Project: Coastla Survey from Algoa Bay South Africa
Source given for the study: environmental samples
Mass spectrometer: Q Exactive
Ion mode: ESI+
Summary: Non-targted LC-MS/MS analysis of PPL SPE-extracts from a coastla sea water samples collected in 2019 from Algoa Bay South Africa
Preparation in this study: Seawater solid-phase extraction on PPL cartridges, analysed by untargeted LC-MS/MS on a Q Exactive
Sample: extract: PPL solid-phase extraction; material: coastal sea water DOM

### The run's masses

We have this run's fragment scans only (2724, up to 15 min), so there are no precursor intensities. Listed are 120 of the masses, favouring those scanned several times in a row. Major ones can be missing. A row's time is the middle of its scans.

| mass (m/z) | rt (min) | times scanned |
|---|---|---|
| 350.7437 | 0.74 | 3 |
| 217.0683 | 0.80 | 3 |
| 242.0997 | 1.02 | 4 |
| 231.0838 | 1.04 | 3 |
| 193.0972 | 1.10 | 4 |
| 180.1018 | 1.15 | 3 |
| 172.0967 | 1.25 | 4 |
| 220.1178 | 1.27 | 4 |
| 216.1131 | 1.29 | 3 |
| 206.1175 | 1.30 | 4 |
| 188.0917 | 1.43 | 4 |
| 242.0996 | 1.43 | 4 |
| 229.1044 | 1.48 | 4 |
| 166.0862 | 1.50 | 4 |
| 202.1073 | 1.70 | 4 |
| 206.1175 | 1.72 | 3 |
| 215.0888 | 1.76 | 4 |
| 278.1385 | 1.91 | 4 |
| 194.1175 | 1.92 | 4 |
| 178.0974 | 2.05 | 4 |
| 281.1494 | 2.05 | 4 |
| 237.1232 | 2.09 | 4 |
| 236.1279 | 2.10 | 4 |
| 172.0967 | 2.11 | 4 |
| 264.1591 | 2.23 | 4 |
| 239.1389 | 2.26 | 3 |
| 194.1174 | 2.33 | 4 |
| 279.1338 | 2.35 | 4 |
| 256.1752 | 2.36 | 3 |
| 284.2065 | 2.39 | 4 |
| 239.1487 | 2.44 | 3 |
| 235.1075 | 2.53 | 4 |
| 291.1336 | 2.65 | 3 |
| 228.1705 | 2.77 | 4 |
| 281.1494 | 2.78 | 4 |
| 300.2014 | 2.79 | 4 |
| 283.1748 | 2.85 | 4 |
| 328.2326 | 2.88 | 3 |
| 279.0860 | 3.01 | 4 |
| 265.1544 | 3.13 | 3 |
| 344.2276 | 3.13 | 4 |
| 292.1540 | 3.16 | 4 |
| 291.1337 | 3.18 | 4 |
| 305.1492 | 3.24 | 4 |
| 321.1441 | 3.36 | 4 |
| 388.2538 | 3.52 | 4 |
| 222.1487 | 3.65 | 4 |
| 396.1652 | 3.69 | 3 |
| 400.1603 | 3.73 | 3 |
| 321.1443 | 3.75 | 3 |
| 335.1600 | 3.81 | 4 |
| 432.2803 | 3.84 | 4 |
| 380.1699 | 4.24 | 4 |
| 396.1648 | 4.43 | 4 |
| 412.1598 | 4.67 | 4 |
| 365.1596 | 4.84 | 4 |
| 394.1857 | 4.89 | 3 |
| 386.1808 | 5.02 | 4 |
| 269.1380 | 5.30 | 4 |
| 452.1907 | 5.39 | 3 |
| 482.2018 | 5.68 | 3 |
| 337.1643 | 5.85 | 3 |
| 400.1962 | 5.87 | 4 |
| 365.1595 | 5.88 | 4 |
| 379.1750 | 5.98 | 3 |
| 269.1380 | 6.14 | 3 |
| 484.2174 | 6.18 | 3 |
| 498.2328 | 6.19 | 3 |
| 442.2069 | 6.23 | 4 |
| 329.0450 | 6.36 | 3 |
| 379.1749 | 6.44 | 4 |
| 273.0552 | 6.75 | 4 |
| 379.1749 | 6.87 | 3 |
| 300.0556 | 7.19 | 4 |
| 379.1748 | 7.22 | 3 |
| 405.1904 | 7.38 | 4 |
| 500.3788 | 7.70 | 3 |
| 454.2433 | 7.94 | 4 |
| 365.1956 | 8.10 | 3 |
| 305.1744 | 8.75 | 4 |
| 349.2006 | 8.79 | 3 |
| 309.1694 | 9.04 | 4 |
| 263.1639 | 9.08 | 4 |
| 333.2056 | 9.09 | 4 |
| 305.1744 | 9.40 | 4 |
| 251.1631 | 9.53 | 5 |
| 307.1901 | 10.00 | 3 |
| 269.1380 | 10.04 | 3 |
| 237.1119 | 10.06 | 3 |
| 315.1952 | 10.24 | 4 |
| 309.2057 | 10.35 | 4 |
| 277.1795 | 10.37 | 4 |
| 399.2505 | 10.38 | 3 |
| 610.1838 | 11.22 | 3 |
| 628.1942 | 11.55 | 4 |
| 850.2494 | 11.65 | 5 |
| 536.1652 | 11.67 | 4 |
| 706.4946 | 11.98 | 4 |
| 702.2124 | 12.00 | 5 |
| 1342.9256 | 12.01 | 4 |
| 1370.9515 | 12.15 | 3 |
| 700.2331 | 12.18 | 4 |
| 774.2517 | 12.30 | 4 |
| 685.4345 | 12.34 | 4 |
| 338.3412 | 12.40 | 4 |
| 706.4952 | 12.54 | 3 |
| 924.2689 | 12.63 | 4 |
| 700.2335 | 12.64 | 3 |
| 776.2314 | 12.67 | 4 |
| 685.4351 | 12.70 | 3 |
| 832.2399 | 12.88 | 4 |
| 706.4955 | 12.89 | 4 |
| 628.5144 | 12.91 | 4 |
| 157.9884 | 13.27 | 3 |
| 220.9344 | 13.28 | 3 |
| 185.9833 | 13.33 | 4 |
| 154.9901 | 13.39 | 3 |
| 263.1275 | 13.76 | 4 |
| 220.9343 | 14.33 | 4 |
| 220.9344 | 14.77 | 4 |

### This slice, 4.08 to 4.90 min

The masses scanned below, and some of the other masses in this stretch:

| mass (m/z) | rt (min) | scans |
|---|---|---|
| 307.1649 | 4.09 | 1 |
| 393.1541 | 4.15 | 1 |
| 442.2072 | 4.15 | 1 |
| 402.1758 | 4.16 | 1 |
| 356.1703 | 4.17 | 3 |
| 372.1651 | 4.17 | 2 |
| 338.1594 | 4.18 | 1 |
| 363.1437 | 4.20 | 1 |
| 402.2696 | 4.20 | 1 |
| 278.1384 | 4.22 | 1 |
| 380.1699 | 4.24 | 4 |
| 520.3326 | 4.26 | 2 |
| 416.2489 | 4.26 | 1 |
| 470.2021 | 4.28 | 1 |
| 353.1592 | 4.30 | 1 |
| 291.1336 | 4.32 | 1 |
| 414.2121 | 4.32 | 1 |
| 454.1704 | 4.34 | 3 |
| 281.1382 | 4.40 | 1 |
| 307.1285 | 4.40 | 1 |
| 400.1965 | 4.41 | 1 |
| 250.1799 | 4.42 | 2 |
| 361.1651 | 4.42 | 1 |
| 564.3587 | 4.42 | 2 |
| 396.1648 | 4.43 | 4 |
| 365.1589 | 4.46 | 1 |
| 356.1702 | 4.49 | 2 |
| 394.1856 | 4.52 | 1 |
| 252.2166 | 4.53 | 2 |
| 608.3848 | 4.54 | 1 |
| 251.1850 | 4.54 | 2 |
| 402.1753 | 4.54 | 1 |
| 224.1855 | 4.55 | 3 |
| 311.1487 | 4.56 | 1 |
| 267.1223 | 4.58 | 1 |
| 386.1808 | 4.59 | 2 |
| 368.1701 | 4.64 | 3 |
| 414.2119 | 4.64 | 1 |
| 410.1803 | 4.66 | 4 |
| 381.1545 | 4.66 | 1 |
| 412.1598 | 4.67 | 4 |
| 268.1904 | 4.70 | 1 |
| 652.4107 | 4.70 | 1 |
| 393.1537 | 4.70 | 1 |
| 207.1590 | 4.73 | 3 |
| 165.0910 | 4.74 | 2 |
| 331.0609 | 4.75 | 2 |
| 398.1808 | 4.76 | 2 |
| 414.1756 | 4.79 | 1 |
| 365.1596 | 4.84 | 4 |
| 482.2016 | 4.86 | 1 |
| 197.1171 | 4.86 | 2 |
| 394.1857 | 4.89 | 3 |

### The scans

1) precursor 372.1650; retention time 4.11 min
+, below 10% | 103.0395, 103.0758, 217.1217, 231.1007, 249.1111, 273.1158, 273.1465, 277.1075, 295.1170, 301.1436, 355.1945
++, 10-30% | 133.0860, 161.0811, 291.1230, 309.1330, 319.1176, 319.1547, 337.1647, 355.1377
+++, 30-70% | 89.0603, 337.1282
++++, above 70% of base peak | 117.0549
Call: Ion C17H26NO8+, likely [M+NH4]+ of C17H22O8; structure open. Confidence 0.88.
Assigned peaks:
- 89.0603 C4H9O2+
- 103.0395 C4H7O3+
- 103.0758 C5H11O2+
- 117.0549 C5H9O3+
- 161.0811 C7H13O4+
- 217.1217 C14H17O2+ loss of C3H9NO6
- 231.1007 C14H15O3+
- 277.1075 C15H17O5+
- 291.1230 C16H19O5+
- 295.1170 C15H19O6+ loss of C2H7NO2
- 309.1330 C16H21O6+ loss of CH5NO2
- 319.1176 C17H19O6+ loss of 2 H2O + NH3
- 337.1282 C17H21O7+ loss of H2O + NH3

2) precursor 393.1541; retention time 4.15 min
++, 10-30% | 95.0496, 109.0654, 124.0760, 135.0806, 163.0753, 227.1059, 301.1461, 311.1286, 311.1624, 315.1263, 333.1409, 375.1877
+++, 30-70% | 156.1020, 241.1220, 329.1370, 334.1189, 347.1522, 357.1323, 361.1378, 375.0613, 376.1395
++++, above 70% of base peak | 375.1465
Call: Fragments with one fitting formula: 156.1020 C8H14NO2+, 124.0760 C7H10NO+, 95.0496 C6H7O+.

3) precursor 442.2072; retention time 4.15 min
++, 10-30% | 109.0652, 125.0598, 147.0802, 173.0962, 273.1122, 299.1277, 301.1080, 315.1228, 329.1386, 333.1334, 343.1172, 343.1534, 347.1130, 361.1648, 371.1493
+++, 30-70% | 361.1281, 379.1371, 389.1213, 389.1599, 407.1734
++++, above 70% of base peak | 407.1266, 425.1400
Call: Ion C21H32NO9+, likely [M+NH4]+ of C21H28O9; structure open. Confidence 0.88.
Assigned peaks:
- 109.0652 C7H9O+
- 125.0598 C7H9O2+
- 147.0802 C10H11O+
- 299.1277 C18H19O4+
- 315.1228 C18H19O5+
- 329.1386 C19H21O5+
- 333.1334 C18H21O6+
- 343.1172 C19H19O6+
- 343.1534 C20H23O5+
- 347.1130 C18H19O7+
- 361.1281 C19H21O7+
- 361.1648 C20H25O6+
- 371.1493 C21H23O6+
- 389.1599 C21H25O7+ loss of 2 H2O + NH3

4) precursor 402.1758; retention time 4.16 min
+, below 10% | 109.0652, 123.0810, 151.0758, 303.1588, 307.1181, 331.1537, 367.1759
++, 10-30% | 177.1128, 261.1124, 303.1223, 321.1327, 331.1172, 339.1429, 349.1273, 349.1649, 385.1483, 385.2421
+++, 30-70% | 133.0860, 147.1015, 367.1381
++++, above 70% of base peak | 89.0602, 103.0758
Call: Ion C18H28NO9+, likely [M+NH4]+ of C18H24O9; structure open. Confidence 0.98.
Assigned peaks:
- 89.0602 C4H9O2+
- 103.0758 C5H11O2+
- 109.0652 C7H9O+
- 147.1015 C7H15O3+
- 151.0758 C9H11O2+
- 177.1128 C8H17O4+
- 261.1124 C15H17O4+
- 303.1223 C17H19O5+
- 307.1181 C16H19O6+
- 321.1327 C17H21O6+
- 331.1172 C18H19O6+
- 367.1381 C18H23O8+ loss of H2O + NH3
- 385.1483 C18H25O9+ loss of NH3

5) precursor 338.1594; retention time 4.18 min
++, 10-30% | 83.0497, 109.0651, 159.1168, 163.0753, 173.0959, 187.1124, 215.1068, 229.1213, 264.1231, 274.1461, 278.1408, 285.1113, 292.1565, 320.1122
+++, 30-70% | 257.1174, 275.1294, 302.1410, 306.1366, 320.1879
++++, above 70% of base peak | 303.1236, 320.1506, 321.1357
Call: Mass differences fit H2O + NH3 to 303.1236. Fragments with one fitting formula: 159.1168 C12H15+, 109.0651 C7H9O+.

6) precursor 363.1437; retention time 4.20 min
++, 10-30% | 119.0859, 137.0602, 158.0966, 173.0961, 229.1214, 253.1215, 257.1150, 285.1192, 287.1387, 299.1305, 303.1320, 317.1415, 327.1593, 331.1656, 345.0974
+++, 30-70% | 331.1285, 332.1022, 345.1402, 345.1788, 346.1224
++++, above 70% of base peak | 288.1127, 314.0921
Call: Mass differences fit CH5N to 332.1022, C2H5NO2 to 288.1127. Fragments with one fitting formula: 158.0966 C11H12N+, 137.0602 C8H9O2+, 119.0859 C9H11+.

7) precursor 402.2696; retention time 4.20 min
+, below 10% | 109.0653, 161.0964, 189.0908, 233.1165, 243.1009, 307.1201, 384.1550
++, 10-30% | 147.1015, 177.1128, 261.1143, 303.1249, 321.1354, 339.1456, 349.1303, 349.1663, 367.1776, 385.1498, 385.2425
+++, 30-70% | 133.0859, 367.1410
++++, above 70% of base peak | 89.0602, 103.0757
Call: [M+NH4]+ of C17H36O9; a weak lead is COCCOCCOCCOCCOCCOCCOCCOCCO or something close to it. Confidence 0.51.
Assigned peaks:
- 89.0602 C4H9O2+
- 103.0757 C5H11O2+
- 109.0653 C7H9O+
- 147.1015 C7H15O3+
- 177.1128 C8H17O4+
- 189.0908 C12H13O2+
- 385.2425 C17H37O9+ loss of NH3
Candidates for C17H36O9 [M+NH4]+, with the chance of each:
- COCCOCCOCCOCCOCCOCCOCCOCCO (35%)
- none of these (65%)

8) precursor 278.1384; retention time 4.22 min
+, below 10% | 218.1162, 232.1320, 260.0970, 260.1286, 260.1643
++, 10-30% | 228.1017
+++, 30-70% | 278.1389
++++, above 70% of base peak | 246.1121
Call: Ion C15H20NO4+, likely [M+H]+ of C15H19NO4; structure open. Confidence 0.85.
Assigned peaks:
- 228.1017 C14H14NO2+
- 246.1121 C14H16NO3+ loss of CH4O
- 260.1286 C15H18NO3+ loss of H2O
- 278.1389 C15H20NO4+ (precursor)

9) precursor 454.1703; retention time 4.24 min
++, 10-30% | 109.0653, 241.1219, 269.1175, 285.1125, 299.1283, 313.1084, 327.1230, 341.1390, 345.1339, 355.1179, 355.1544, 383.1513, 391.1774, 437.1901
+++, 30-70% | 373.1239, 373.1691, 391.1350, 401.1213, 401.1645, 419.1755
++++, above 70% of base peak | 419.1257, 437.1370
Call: Tentative composition C21H28NO10+. A better scan would help confirm this.

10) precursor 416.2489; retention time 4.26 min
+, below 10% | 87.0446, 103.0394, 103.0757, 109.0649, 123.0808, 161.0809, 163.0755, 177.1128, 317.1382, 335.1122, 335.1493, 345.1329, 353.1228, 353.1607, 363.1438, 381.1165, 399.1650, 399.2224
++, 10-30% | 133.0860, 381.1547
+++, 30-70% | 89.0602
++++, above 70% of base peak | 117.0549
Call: [M+NH4]+ of C17H34O10; a weak lead is COC(=O)COCCOCCOCCOCCOCCOCCOCCO or something close to it. Confidence 0.52. Class: Carboxylic acids and derivatives.
Assigned peaks:
- 87.0446 C4H7O2+
- 89.0602 C4H9O2+
- 103.0394 C4H7O3+
- 103.0757 C5H11O2+
- 117.0549 C5H9O3+
- 161.0809 C7H13O4+
- 177.1128 C8H17O4+
- 399.2224 C17H35O10+ loss of NH3
Candidates for C17H34O10 [M+NH4]+, with the chance of each:
- COC(=O)COCCOCCOCCOCCOCCOCCOCCO (38%)
- none of these (62%)

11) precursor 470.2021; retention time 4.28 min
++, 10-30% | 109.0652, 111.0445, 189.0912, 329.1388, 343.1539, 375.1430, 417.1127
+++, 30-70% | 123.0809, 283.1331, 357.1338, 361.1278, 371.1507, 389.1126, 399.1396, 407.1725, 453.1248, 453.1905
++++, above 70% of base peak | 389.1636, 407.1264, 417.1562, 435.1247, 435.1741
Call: Fragments with one fitting formula: 111.0445 C6H7O2+, 109.0652 C7H9O+.

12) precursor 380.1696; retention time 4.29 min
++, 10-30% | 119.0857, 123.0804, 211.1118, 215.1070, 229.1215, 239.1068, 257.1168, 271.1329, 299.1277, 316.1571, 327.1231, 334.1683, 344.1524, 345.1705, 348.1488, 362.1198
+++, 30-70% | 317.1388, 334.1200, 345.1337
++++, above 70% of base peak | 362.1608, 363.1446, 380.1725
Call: The ion is C19H26NO7+. Confidence 1.00.
Assigned peaks:
- 119.0857 C9H11+
- 211.1118 C15H15O+ loss of C4H11NO6
- 215.1070 C14H15O2+ loss of C5H11NO5
- 229.1215 C15H17O2+ loss of C4H9NO5
- 239.1068 C16H15O2+
- 257.1168 C16H17O3+ loss of C3H9NO4
- 271.1329 C17H19O3+ loss of C2H7NO4
- 299.1277 C18H19O4+
- 317.1388 C18H21O5+ loss of CH5NO2
- 327.1231 C19H19O5+ loss of 2 H2O + NH3
- 345.1337 C19H21O6+ loss of H2O + NH3
- 362.1608 C19H24NO6+ loss of H2O
- 363.1446 C19H23O7+ loss of NH3
- 380.1725 C19H26NO7+ (precursor)

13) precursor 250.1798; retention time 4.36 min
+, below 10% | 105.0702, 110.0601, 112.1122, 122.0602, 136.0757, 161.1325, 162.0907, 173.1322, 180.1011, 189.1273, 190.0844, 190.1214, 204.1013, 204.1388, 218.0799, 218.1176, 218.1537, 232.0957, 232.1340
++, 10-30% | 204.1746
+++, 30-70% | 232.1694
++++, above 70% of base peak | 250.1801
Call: Ion C15H24NO2+, likely [M+H]+ of C15H23NO2; structure open. Confidence 0.91.
Assigned peaks:
- 105.0702 C8H9+ loss of C7H15NO2
- 110.0601 C6H8NO+ loss of C9H16O
- 112.1122 C7H14N+ loss of C8H10O2
- 122.0602 C7H8NO+ loss of C8H16O
- 136.0757 C8H10NO+ loss of C7H14O
- 161.1325 C12H17+ loss of C3H7NO2
- 189.1273 C13H17O+ loss of C2H7NO
- 204.1746 C14H22N+ loss of CH2O2
- 218.1537 C14H20NO+ loss of CH4O
- 232.1694 C15H22NO+ loss of H2O
- 250.1801 C15H24NO2+ (precursor)

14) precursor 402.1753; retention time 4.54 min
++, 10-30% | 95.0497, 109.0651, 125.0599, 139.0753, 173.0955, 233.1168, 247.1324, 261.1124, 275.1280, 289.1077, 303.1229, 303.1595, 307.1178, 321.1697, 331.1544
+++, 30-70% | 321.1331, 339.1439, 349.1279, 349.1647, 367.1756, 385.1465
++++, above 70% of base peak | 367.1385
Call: Ion C18H28NO9+, likely [M+NH4]+ of C18H24O9; structure open. Confidence 0.89.
Assigned peaks:
- 95.0497 C6H7O+
- 109.0651 C7H9O+
- 125.0599 C7H9O2+
- 139.0753 C8H11O2+
- 233.1168 C14H17O3+ loss of C4H11NO6
- 247.1324 C15H19O3+ loss of C3H9NO6
- 261.1124 C15H17O4+
- 275.1280 C16H19O4+
- 289.1077 C16H17O5+
- 303.1229 C17H19O5+
- 307.1178 C16H19O6+
- 321.1331 C17H21O6+
- 339.1439 C17H23O7+ loss of CH5NO2
- 349.1279 C18H21O7+ loss of 2 H2O + NH3
- 367.1385 C18H23O8+ loss of H2O + NH3

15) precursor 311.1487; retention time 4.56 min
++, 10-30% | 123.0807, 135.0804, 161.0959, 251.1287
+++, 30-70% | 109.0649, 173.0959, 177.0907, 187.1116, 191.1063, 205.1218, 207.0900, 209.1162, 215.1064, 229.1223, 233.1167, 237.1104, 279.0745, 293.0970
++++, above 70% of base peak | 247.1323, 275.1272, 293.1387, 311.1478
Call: Ion C16H23O6+, likely [M+H]+ of C16H22O6; structure open. Confidence 0.95.
Assigned peaks:
- 109.0649 C7H9O+
- 177.0907 C11H13O2+ loss of C5H10O4
- 187.1116 C13H15O+ loss of C3H8O5
- 191.1063 C12H15O2+ loss of C4H8O4
- 205.1218 C13H17O2+ loss of C3H6O4
- 215.1064 C14H15O2+
- 229.1223 C15H17O2+
- 233.1167 C14H17O3+ loss of C2H6O3
- 247.1323 C15H19O3+ loss of CH2O2 + H2O
- 251.1287 C14H19O4+ loss of C2H4O2
- 275.1272 C16H19O4+ loss of 2 H2O
- 293.1387 C16H21O5+ loss of H2O
- 311.1478 C16H23O6+ (precursor)

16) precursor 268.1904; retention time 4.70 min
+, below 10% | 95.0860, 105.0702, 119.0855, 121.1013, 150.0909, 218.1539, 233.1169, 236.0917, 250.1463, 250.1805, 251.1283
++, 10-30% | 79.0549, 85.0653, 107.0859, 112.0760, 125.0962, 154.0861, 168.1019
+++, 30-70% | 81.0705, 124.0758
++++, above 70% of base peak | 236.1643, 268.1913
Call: The ion is C15H26NO3+. Confidence 1.00.
Assigned peaks:
- 79.0549 C6H7+ loss of C9H19NO3
- 81.0705 C6H9+ loss of C9H17NO3
- 85.0653 C5H9O+ loss of C10H17NO2
- 95.0860 C7H11+ loss of C8H15NO3
- 105.0702 C8H9+ loss of C7H17NO3
- 107.0859 C8H11+ loss of C7H15NO3
- 112.0760 C6H10NO+ loss of C9H16O2
- 119.0855 C9H11+ loss of C6H15NO3
- 124.0758 C7H10NO+ loss of C8H16O2
- 125.0962 C8H13O+ loss of C7H13NO2
- 150.0909 C9H12NO+ loss of C6H14O2
- 154.0861 C8H12NO2+ loss of C7H14O
- 168.1019 C9H14NO2+ loss of C6H12O
- 218.1539 C14H20NO+
- 236.1643 C14H22NO2+ loss of CH4O
- 250.1805 C15H24NO2+ loss of H2O
- 268.1913 C15H26NO3+ (precursor)
Candidates for C15H25NO3 [M+H]+, with the chance of each:
- COCC1(CO)C(=O)C2CCN1C(C1CCCC1)C2 (10%)
- COCC1(CO)C(=O)C2(C3CCCC3)CCN1CC2 (3%)
- none of these (87%)

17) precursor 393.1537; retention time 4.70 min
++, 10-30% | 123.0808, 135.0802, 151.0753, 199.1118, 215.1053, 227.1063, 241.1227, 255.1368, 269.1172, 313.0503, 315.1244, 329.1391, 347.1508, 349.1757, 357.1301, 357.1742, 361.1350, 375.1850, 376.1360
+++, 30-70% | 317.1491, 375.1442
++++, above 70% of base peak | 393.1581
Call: Mass differences fit H2O to 375.1442, CH2O2 + H2O to 329.1391. Fragments with one fitting formula: 151.0753 C9H11O2+.

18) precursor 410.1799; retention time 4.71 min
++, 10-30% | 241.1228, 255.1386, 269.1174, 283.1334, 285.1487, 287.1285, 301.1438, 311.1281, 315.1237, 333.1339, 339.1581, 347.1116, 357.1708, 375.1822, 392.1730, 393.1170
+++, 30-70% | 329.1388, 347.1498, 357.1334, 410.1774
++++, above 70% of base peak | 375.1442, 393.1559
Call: Mass differences fit H2O + NH3 to 375.1442.

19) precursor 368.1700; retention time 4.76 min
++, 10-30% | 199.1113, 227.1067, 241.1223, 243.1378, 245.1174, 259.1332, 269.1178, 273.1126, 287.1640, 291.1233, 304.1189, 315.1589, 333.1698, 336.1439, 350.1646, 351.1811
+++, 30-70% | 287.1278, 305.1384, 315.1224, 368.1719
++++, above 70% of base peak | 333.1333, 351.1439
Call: Ion C18H26NO7+, likely [M+NH4]+ of C18H22O7; structure open. Confidence 0.96.
Assigned peaks:
- 199.1113 C14H15O+ loss of C4H11NO6
- 227.1067 C15H15O2+
- 241.1223 C16H17O2+
- 243.1378 C16H19O2+ loss of C2H7NO5
- 245.1174 C15H17O3+ loss of C3H9NO4
- 259.1332 C16H19O3+ loss of C2H7NO4
- 269.1178 C17H17O3+
- 273.1126 C16H17O4+
- 287.1278 C17H19O4+
- 291.1233 C16H19O5+ loss of C2H7NO2
- 304.1189 C16H18NO5+
- 305.1384 C17H21O5+ loss of CH5NO2
- 315.1224 C18H19O5+ loss of 2 H2O + NH3
- 333.1333 C18H21O6+ loss of H2O + NH3
- 336.1439 C17H22NO6+ loss of CH4O
- 351.1439 C18H23O7+ loss of NH3
- 368.1719 C18H26NO7+ (precursor)

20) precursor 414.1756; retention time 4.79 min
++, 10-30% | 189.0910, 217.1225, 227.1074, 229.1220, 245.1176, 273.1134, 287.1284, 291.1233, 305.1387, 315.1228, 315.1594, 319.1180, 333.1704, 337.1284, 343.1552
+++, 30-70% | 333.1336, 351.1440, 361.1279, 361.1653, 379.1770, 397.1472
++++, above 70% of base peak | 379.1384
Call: Ion C19H28NO9+, likely [M+NH4]+ of C19H24O9; structure open. Confidence 0.94.
Assigned peaks:
- 189.0910 C12H13O2+
- 217.1225 C14H17O2+ loss of C5H11NO7
- 227.1074 C15H15O2+
- 229.1220 C15H17O2+ loss of C4H11NO7
- 245.1176 C15H17O3+ loss of C4H11NO6
- 287.1284 C17H19O4+
- 291.1233 C16H19O5+ loss of C3H9NO4
- 305.1387 C17H21O5+ loss of C2H7NO4
- 315.1228 C18H19O5+
- 319.1180 C17H19O6+
- 333.1336 C18H21O6+
- 337.1284 C17H21O7+ loss of C2H7NO2
- 351.1440 C18H23O7+ loss of CH5NO2
- 361.1279 C19H21O7+ loss of 2 H2O + NH3
- 379.1384 C19H23O8+ loss of H2O + NH3

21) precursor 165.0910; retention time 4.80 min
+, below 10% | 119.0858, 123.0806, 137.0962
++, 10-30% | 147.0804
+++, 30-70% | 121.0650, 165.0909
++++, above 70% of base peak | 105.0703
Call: The ion is C10H13O2+. Confidence 1.00.
Assigned peaks:
- 105.0703 C8H9+ loss of C2H4O2
- 119.0858 C9H11+ loss of CH2O2
- 121.0650 C8H9O+ loss of C2H4O
- 137.0962 C9H13O+ loss of CO
- 147.0804 C10H11O+ loss of H2O
- 165.0909 C10H13O2+ (precursor)

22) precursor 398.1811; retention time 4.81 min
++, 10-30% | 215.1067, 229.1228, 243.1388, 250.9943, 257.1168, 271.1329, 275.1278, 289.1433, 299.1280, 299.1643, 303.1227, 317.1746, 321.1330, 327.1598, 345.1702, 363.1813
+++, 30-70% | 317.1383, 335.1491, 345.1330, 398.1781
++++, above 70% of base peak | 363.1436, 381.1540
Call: Ion C19H28NO8+, likely [M+NH4]+ of C19H24O8; structure open. Confidence 0.98.
Assigned peaks:
- 215.1067 C14H15O2+ loss of C5H13NO6
- 229.1228 C15H17O2+ loss of C4H11NO6
- 243.1388 C16H19O2+ loss of C3H9NO6
- 257.1168 C16H17O3+
- 271.1329 C17H19O3+
- 275.1278 C16H19O4+ loss of C3H9NO4
- 289.1433 C17H21O4+ loss of C2H7NO4
- 299.1280 C18H19O4+
- 303.1227 C17H19O5+
- 317.1383 C18H21O5+
- 321.1330 C17H21O6+ loss of C2H7NO2
- 335.1491 C18H23O6+ loss of CH5NO2
- 345.1330 C19H21O6+ loss of 2 H2O + NH3
- 363.1436 C19H23O7+ loss of H2O + NH3
- 381.1540 C19H25O8+ loss of NH3
- 398.1781 C19H28NO8+ (precursor)

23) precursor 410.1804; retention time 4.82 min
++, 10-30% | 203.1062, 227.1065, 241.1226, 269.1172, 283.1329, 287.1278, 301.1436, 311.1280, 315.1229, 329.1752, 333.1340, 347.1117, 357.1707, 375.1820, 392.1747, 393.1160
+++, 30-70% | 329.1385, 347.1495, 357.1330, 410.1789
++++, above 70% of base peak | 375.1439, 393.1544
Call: Ion C20H28NO8+, likely [M+NH4]+ of C20H24O8; structure open. Confidence 0.96.
Assigned peaks:
- 203.1062 C13H15O2+
- 227.1065 C15H15O2+ loss of C5H13NO6
- 241.1226 C16H17O2+ loss of C4H11NO6
- 269.1172 C17H17O3+
- 283.1329 C18H19O3+
- 287.1278 C17H19O4+ loss of C3H9NO4
- 301.1436 C18H21O4+ loss of C2H7NO4
- 311.1280 C19H19O4+
- 315.1229 C18H19O5+
- 329.1385 C19H21O5+
- 333.1340 C18H21O6+ loss of C2H7NO2
- 347.1117 C18H19O7+
- 347.1495 C19H23O6+ loss of CH5NO2
- 357.1330 C20H21O6+ loss of 2 H2O + NH3
- 375.1439 C20H23O7+ loss of H2O + NH3
- 393.1544 C20H25O8+ loss of NH3
- 410.1789 C20H28NO8+ (precursor)

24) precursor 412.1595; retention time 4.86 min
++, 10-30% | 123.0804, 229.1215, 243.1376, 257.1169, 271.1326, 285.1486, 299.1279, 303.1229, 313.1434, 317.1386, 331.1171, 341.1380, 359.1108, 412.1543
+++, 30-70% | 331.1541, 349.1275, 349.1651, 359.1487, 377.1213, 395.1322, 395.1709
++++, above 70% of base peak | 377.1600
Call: Ion C19H26NO9+, likely [M+NH4]+ of C19H22O9; structure open.

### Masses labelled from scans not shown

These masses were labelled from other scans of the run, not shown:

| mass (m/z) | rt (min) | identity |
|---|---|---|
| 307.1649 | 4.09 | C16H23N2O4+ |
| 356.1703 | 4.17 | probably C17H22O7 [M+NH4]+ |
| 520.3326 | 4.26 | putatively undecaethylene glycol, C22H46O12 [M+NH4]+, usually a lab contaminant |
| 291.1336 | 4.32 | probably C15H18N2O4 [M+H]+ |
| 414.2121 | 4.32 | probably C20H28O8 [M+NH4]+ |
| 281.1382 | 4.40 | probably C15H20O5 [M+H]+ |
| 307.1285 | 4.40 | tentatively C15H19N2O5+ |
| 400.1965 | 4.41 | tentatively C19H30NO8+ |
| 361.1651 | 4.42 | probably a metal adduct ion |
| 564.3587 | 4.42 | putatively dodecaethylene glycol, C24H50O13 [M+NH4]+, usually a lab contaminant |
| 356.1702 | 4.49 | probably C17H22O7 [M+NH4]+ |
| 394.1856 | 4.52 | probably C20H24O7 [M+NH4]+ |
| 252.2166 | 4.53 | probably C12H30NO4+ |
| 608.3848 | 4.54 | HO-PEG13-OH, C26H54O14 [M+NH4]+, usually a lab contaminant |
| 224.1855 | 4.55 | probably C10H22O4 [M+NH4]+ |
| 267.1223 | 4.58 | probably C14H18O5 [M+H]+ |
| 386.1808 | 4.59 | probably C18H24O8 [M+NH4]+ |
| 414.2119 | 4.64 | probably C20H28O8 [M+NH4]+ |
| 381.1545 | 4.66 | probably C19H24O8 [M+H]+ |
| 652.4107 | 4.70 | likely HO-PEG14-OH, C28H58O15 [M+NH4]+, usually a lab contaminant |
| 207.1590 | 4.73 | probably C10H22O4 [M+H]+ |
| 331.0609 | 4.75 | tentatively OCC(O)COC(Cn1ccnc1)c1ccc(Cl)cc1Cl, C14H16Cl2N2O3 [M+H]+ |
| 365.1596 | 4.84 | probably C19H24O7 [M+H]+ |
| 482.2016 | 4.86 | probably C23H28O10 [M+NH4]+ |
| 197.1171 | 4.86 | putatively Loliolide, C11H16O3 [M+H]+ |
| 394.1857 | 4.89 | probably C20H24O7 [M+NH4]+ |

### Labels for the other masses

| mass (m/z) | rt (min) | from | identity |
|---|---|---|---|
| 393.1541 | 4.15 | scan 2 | unlabelled |
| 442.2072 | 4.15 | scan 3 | probably C21H28O9 [M+NH4]+ |
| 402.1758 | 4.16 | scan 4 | probably C18H24O9 [M+NH4]+ |
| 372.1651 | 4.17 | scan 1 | probably C17H22O8 [M+NH4]+ |
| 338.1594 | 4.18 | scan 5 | unlabelled |
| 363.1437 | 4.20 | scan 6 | unlabelled |
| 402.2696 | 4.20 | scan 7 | tentatively COCCOCCOCCOCCOCCOCCOCCOCCO or an isomer, C17H36O9 [M+NH4]+, usually a lab contaminant |
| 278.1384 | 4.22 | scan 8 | probably C15H19NO4 [M+H]+ |
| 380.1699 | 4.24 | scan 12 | C19H26NO7+ |
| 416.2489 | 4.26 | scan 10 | tentatively COC(=O)COCCOCCOCCOCCOCCOCCOCCO or an isomer, C17H34O10 [M+NH4]+, usually a lab contaminant |
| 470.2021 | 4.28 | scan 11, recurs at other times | unlabelled (perhaps background, or a peak's tail) |
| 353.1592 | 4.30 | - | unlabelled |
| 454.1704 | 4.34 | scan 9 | tentatively C21H28NO10+ |
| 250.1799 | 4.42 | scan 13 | probably C15H23NO2 [M+H]+ |
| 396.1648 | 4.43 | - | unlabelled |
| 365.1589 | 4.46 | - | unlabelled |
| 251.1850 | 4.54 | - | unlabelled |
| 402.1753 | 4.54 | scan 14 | probably C18H24O9 [M+NH4]+ |
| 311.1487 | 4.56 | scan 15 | probably C16H22O6 [M+H]+ |
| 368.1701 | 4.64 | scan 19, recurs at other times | probably C18H22O7 [M+NH4]+ (perhaps background, or a peak's tail) |
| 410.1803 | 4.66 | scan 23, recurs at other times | probably C20H24O8 [M+NH4]+ (perhaps background, or a peak's tail) |
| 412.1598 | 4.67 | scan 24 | probably C19H22O9 [M+NH4]+ |
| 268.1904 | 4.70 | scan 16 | C15H26NO3+ |
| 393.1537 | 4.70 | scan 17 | unlabelled |
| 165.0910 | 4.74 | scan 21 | C10H13O2+ |
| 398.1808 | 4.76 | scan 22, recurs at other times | probably C19H24O8 [M+NH4]+ (perhaps background, or a peak's tail) |
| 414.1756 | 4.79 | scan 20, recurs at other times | probably C19H24O9 [M+NH4]+ (perhaps background, or a peak's tail) |